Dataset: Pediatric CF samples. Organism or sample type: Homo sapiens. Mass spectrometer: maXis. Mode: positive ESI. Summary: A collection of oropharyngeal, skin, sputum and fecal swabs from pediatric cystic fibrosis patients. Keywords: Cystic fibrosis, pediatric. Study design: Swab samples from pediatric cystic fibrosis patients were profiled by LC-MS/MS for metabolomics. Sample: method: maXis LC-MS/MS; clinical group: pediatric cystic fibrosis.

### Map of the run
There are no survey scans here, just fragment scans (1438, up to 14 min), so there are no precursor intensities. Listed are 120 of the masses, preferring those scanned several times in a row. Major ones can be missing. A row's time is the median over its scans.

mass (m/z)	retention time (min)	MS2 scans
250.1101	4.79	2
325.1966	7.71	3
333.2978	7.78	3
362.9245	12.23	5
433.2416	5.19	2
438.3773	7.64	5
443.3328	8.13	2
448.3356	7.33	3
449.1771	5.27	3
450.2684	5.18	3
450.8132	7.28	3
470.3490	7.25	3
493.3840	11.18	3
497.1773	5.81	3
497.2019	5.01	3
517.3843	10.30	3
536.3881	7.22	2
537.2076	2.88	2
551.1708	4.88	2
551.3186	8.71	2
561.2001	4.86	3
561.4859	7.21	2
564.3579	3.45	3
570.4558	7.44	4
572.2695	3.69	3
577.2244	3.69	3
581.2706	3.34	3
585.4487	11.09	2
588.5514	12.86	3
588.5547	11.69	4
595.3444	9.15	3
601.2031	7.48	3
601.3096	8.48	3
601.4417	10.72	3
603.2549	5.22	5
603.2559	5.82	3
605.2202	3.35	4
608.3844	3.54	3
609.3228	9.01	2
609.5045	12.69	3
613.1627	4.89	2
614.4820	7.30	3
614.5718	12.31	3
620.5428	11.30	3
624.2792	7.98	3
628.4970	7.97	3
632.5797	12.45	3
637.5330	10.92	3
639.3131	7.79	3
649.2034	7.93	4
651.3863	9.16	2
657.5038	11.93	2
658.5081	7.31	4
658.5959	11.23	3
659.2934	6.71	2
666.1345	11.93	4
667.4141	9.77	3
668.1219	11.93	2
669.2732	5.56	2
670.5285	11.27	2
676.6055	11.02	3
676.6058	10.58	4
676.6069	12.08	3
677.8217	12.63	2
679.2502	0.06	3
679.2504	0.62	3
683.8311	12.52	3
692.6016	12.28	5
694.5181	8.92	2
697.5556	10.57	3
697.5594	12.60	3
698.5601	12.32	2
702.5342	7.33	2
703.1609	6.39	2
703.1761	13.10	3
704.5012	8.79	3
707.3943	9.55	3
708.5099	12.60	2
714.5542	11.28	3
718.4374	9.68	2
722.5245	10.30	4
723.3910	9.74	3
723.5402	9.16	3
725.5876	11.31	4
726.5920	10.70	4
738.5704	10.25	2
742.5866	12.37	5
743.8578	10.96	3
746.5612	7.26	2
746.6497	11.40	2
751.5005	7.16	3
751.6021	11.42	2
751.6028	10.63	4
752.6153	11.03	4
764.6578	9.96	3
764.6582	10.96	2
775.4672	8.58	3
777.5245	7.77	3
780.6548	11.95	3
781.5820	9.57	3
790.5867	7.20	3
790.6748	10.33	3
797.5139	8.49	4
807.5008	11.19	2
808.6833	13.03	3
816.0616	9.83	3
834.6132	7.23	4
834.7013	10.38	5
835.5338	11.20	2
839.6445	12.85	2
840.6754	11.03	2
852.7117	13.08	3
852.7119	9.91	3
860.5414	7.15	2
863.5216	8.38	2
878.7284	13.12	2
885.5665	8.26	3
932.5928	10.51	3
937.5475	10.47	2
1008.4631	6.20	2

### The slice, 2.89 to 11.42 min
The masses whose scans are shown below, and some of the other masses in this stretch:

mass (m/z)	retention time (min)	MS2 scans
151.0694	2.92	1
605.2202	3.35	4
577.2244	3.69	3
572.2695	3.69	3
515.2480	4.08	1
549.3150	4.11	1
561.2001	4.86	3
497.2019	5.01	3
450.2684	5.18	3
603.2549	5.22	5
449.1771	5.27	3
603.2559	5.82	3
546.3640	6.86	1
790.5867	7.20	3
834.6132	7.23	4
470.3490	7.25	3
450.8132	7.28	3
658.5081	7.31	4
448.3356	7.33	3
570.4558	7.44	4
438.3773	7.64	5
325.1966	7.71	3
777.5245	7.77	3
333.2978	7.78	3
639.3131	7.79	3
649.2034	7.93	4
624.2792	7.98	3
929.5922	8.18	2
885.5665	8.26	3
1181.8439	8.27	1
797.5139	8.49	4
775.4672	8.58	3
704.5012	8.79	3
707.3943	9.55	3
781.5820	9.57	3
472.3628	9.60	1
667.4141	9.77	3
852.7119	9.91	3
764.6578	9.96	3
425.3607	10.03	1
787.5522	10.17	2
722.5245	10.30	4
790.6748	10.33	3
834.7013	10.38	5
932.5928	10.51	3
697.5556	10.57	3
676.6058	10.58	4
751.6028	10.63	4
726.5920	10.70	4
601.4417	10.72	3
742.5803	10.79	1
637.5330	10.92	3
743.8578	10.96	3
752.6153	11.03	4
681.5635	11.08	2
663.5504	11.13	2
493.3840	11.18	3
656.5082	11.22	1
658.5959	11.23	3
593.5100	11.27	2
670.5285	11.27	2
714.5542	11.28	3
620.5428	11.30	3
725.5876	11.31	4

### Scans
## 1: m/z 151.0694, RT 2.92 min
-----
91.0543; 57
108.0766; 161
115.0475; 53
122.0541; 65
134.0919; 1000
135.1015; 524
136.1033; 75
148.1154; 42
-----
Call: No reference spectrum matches. Formula: undetermined.

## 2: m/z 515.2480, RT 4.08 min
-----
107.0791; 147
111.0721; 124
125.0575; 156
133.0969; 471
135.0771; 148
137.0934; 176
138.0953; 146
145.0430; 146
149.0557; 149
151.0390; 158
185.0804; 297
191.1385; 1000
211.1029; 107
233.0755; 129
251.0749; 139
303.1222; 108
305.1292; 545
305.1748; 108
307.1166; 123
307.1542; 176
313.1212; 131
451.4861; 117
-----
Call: Tentative composition C25H39O11+. This scan alone may not settle the call. Some main peaks are unassigned, so the spectrum may be mixed.

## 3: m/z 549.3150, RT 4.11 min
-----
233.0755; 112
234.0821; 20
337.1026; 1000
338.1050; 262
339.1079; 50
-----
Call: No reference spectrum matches. Tentative formulas, best first: C29H45N2O8+ 0.16.

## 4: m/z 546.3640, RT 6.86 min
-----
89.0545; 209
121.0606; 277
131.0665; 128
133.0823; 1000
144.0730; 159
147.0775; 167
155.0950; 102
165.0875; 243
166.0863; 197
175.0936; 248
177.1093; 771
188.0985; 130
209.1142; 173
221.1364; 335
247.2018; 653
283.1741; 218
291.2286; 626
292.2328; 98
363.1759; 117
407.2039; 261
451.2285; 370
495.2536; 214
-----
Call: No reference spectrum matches. Formula: undetermined. Fragments with one fitting formula: 166.0863 C9H12NO2+.

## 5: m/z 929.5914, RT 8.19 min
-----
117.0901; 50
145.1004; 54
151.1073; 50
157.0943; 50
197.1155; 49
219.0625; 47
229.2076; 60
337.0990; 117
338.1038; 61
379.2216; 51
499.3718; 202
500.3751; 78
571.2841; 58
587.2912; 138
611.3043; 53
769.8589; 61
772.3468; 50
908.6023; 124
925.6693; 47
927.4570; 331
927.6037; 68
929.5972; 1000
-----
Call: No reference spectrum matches. Formula: undetermined. Fragments with one fitting formula: 151.1073 C5H15N2O3+, 145.1004 C11H13+.

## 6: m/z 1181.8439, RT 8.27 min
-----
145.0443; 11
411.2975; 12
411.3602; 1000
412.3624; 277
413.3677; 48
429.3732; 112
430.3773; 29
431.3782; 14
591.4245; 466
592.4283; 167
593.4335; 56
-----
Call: Composition C70H117O14+; not identified further. Likely class: Steroids and steroid derivatives.
Peak assignments:
  m/z 429.3732 C29H49O2+
  m/z 411.3602 C29H47O+

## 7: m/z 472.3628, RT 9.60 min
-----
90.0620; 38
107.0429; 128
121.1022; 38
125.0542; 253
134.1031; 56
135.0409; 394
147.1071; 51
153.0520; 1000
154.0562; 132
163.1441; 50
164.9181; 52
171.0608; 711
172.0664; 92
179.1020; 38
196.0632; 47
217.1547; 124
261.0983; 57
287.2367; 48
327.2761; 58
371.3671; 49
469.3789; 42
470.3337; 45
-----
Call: Tentative composition C26H50NO6+. This scan alone may not settle the call. Some main peaks are unassigned, so the spectrum may be mixed.

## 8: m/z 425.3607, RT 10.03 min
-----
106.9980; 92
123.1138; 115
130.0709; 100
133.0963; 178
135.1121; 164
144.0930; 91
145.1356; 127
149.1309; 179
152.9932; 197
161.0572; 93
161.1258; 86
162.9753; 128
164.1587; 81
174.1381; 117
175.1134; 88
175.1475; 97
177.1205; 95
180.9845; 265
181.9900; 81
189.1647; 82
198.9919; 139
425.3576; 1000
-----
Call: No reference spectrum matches. Formula: undetermined. Fragments with one fitting formula: 135.1121 C5H15N2O2+, 133.0963 C5H13N2O2+.

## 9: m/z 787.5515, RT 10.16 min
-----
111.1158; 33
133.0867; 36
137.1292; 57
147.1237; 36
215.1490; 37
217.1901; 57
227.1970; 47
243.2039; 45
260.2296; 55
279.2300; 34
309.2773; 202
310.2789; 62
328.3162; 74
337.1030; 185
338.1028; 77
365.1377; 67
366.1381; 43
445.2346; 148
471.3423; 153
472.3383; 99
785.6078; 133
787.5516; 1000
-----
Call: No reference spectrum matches. Formula: undetermined. Fragments with one fitting formula: 147.1237 C5H15N4O+, 111.1158 C8H15+.

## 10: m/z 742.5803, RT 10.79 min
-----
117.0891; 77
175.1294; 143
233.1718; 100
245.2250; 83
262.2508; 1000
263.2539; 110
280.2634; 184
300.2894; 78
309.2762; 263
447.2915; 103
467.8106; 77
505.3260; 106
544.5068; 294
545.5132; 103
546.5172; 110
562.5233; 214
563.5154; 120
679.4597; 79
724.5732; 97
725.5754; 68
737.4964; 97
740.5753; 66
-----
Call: C42H80NO9+; most likely C42H79NO9 as [M+H]+. No structure assigned. Likely class: Sphingolipids.
Peak assignments:
  m/z 724.5732 C42H78NO8+ (H2O lost)
  m/z 563.5154 C40H67O+
  m/z 546.5172 C40H66+•
  m/z 545.5132 C33H69O5+
  m/z 544.5068 C36H66NO2+
  m/z 300.2894 C18H38NO2+
  m/z 280.2634 C18H34NO+
  m/z 262.2508 C18H32N+
  m/z 245.2250 C18H29+

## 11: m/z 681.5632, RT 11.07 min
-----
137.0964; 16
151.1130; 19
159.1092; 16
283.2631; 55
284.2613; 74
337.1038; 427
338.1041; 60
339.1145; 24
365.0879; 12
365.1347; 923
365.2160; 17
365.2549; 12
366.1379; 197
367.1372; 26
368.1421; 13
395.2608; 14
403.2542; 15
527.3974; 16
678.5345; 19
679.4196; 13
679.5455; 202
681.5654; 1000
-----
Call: Tentative composition C41H77O7+. This ion alone may not settle the call.

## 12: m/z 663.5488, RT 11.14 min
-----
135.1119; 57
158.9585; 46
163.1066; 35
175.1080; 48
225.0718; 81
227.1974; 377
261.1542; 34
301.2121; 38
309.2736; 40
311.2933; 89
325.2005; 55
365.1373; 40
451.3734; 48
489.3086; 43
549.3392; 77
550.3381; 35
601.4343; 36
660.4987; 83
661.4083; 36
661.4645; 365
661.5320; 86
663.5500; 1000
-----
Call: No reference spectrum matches. Formula: undetermined. Fragments with one fitting formula: 163.1066 C6H15N2O3+, 135.1119 C5H15N2O2+.

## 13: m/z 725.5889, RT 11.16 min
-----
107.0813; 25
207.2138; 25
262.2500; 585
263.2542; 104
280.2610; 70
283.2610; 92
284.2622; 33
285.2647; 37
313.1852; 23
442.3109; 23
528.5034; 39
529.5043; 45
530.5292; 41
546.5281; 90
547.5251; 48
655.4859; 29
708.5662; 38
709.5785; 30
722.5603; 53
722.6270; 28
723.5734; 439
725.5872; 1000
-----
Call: Tentative composition C41H82NaO8+. This ion alone may not settle the call.

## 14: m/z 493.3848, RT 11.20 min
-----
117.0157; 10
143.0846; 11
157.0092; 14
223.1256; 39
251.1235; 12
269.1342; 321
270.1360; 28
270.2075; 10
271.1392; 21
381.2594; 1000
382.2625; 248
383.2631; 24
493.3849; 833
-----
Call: C28H54NaO5+; most likely C28H54O5 as [M+Na]+. No structure assigned.
Possible structures for C28H54O5 [M+Na]+ (probability):
  0.21 2-ethylhexyl 6-[6-(2-ethylhexoxy)-6-oxohexoxy]hexanoate, CCCCC(CC)COC(=O)CCCCCOCCCCCC(=O)OCC(CC)CCCC
  0.03 CCCCC(CC)COC(=O)CC(OCC(CC)CCCC)C(=O)OCC(CC)CCCC (in silico)
  0.76 not listed
Peak assignments:
  m/z 493.3849 precursor
  m/z 381.2594 C20H38NaO5+
  m/z 269.1342 C12H22NaO5+

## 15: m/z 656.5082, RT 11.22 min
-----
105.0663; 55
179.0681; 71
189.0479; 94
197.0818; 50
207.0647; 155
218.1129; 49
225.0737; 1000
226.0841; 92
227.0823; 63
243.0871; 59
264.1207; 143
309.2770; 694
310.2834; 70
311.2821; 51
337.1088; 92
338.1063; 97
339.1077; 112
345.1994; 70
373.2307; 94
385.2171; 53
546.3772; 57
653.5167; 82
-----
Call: Tentative composition C37H70NO8+. This spectrum alone may not be enough to confirm it.

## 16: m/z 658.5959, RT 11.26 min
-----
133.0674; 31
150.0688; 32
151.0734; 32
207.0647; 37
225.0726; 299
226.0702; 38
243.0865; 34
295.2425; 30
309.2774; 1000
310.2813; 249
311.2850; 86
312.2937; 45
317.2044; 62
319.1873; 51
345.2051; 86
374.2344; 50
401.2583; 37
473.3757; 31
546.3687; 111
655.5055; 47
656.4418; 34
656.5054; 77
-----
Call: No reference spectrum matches. Tentative formulas, best first: C39H80NO6+ 0.14.

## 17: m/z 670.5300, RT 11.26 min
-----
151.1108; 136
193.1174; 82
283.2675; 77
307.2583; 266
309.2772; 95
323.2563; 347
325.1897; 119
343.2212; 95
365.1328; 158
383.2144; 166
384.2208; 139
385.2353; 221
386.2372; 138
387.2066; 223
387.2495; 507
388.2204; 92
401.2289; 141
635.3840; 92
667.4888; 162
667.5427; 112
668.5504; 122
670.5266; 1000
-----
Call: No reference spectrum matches. Formula: undetermined.

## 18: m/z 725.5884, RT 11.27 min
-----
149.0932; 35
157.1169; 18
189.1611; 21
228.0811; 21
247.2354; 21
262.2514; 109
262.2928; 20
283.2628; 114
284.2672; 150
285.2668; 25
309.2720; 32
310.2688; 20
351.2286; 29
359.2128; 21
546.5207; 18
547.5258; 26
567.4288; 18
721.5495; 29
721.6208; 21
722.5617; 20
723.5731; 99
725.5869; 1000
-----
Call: Tentative composition C41H82NaO8+. This ion alone may not settle the call.

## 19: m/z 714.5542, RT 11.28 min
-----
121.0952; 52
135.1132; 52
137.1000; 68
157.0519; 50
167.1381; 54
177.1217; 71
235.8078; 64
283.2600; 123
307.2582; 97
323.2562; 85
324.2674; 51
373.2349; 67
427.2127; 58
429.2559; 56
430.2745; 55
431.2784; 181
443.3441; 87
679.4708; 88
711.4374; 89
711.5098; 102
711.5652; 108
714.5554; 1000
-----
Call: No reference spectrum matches. Formula: undetermined.

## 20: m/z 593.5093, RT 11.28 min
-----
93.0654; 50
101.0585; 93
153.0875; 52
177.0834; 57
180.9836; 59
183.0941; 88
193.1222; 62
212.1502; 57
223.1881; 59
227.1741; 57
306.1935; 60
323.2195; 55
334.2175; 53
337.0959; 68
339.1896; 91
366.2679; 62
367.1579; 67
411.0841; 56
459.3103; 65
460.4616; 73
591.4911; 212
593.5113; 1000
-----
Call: Tentative composition C35H70NaO5+. This ion alone may not settle the call.

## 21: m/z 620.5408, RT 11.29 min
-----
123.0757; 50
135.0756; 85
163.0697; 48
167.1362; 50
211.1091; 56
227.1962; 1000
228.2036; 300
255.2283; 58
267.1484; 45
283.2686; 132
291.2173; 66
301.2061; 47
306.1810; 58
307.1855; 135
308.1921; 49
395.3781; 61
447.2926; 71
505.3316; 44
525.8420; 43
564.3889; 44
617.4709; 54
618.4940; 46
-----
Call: Tentative composition C35H74NO7+. This scan alone may not settle the call. Some main peaks are unassigned, so the spectrum may be mixed.

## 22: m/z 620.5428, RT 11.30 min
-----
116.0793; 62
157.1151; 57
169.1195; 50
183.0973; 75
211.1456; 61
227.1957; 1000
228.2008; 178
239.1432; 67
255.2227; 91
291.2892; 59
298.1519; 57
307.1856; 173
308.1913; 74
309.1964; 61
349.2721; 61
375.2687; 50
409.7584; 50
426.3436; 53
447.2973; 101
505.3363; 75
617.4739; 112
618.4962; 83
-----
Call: Tentative composition C35H74NO7+. This scan alone may not settle the call. Some main peaks are unassigned, so the spectrum may be mixed.

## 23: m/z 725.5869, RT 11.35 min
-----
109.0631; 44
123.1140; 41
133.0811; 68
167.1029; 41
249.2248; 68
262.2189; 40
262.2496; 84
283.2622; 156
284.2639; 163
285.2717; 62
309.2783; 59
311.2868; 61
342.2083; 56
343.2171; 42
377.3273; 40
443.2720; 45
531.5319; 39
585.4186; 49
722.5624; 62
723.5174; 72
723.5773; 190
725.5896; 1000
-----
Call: Tentative composition C41H82NaO8+. This ion alone may not settle the call.

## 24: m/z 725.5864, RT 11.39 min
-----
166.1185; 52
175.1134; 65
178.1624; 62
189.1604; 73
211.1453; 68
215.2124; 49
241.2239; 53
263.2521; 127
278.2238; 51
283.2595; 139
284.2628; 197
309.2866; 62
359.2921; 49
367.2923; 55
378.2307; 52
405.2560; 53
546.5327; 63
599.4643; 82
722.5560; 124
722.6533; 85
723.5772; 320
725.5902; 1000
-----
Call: Tentative composition C41H82NaO8+. This ion alone may not settle the call.

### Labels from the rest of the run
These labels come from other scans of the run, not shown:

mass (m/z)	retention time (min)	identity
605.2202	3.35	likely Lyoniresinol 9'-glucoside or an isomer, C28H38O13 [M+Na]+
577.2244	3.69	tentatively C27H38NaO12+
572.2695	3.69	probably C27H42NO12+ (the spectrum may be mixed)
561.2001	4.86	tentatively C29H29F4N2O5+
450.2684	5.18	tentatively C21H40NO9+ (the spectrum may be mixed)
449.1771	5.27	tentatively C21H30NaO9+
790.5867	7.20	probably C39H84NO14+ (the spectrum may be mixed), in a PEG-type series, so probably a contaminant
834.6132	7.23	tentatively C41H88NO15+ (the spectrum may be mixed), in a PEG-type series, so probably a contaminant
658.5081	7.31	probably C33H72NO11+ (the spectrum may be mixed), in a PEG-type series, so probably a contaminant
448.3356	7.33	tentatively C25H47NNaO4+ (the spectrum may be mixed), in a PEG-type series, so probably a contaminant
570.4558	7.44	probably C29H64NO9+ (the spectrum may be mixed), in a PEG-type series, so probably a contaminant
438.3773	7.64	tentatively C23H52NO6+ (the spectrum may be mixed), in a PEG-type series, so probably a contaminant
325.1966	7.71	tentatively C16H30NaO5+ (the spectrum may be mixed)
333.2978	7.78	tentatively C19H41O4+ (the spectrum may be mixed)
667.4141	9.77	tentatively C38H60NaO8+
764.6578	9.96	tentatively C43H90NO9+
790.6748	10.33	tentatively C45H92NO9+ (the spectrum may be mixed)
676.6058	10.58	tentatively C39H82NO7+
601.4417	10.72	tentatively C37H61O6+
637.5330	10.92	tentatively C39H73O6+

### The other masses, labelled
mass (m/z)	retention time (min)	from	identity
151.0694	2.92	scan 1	unassigned
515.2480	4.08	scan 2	tentatively C25H39O11+ (the spectrum may be mixed)
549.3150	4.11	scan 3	unassigned
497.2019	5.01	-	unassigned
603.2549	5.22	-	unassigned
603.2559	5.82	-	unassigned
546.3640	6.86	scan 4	unassigned
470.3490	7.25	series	probably an ethoxylated polymer, in a series with steps of C2H4O
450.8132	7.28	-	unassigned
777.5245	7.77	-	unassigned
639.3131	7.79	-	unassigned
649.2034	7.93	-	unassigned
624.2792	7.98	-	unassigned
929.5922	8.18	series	probably an ethoxylated polymer, in a series with steps of C2H4O
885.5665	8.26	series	probably an ethoxylated polymer, in a series with steps of C2H4O
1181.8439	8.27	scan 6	C70H117O14+
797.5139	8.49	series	probably an ethoxylated polymer, in a series with steps of C2H4O
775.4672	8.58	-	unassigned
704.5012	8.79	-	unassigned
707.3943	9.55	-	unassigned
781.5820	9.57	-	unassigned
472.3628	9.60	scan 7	tentatively C26H50NO6+ (the spectrum may be mixed)
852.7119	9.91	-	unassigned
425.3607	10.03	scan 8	unassigned
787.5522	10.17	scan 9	unassigned
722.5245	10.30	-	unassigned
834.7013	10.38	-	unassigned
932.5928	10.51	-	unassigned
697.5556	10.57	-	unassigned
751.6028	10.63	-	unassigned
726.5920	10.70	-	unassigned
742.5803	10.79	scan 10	probably C42H79NO9 [M+H]+
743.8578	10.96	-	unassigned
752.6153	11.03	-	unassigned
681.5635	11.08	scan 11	tentatively C41H77O7+
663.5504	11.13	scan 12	unassigned
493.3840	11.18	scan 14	probably C28H54O5 [M+Na]+
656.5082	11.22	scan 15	tentatively C37H70NO8+
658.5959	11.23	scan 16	unassigned
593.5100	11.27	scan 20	tentatively C35H70NaO5+
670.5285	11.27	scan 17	unassigned
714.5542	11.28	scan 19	unassigned
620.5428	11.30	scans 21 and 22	tentatively C35H74NO7+ (the spectrum may be mixed)
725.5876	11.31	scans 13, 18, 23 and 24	tentatively C41H82NaO8+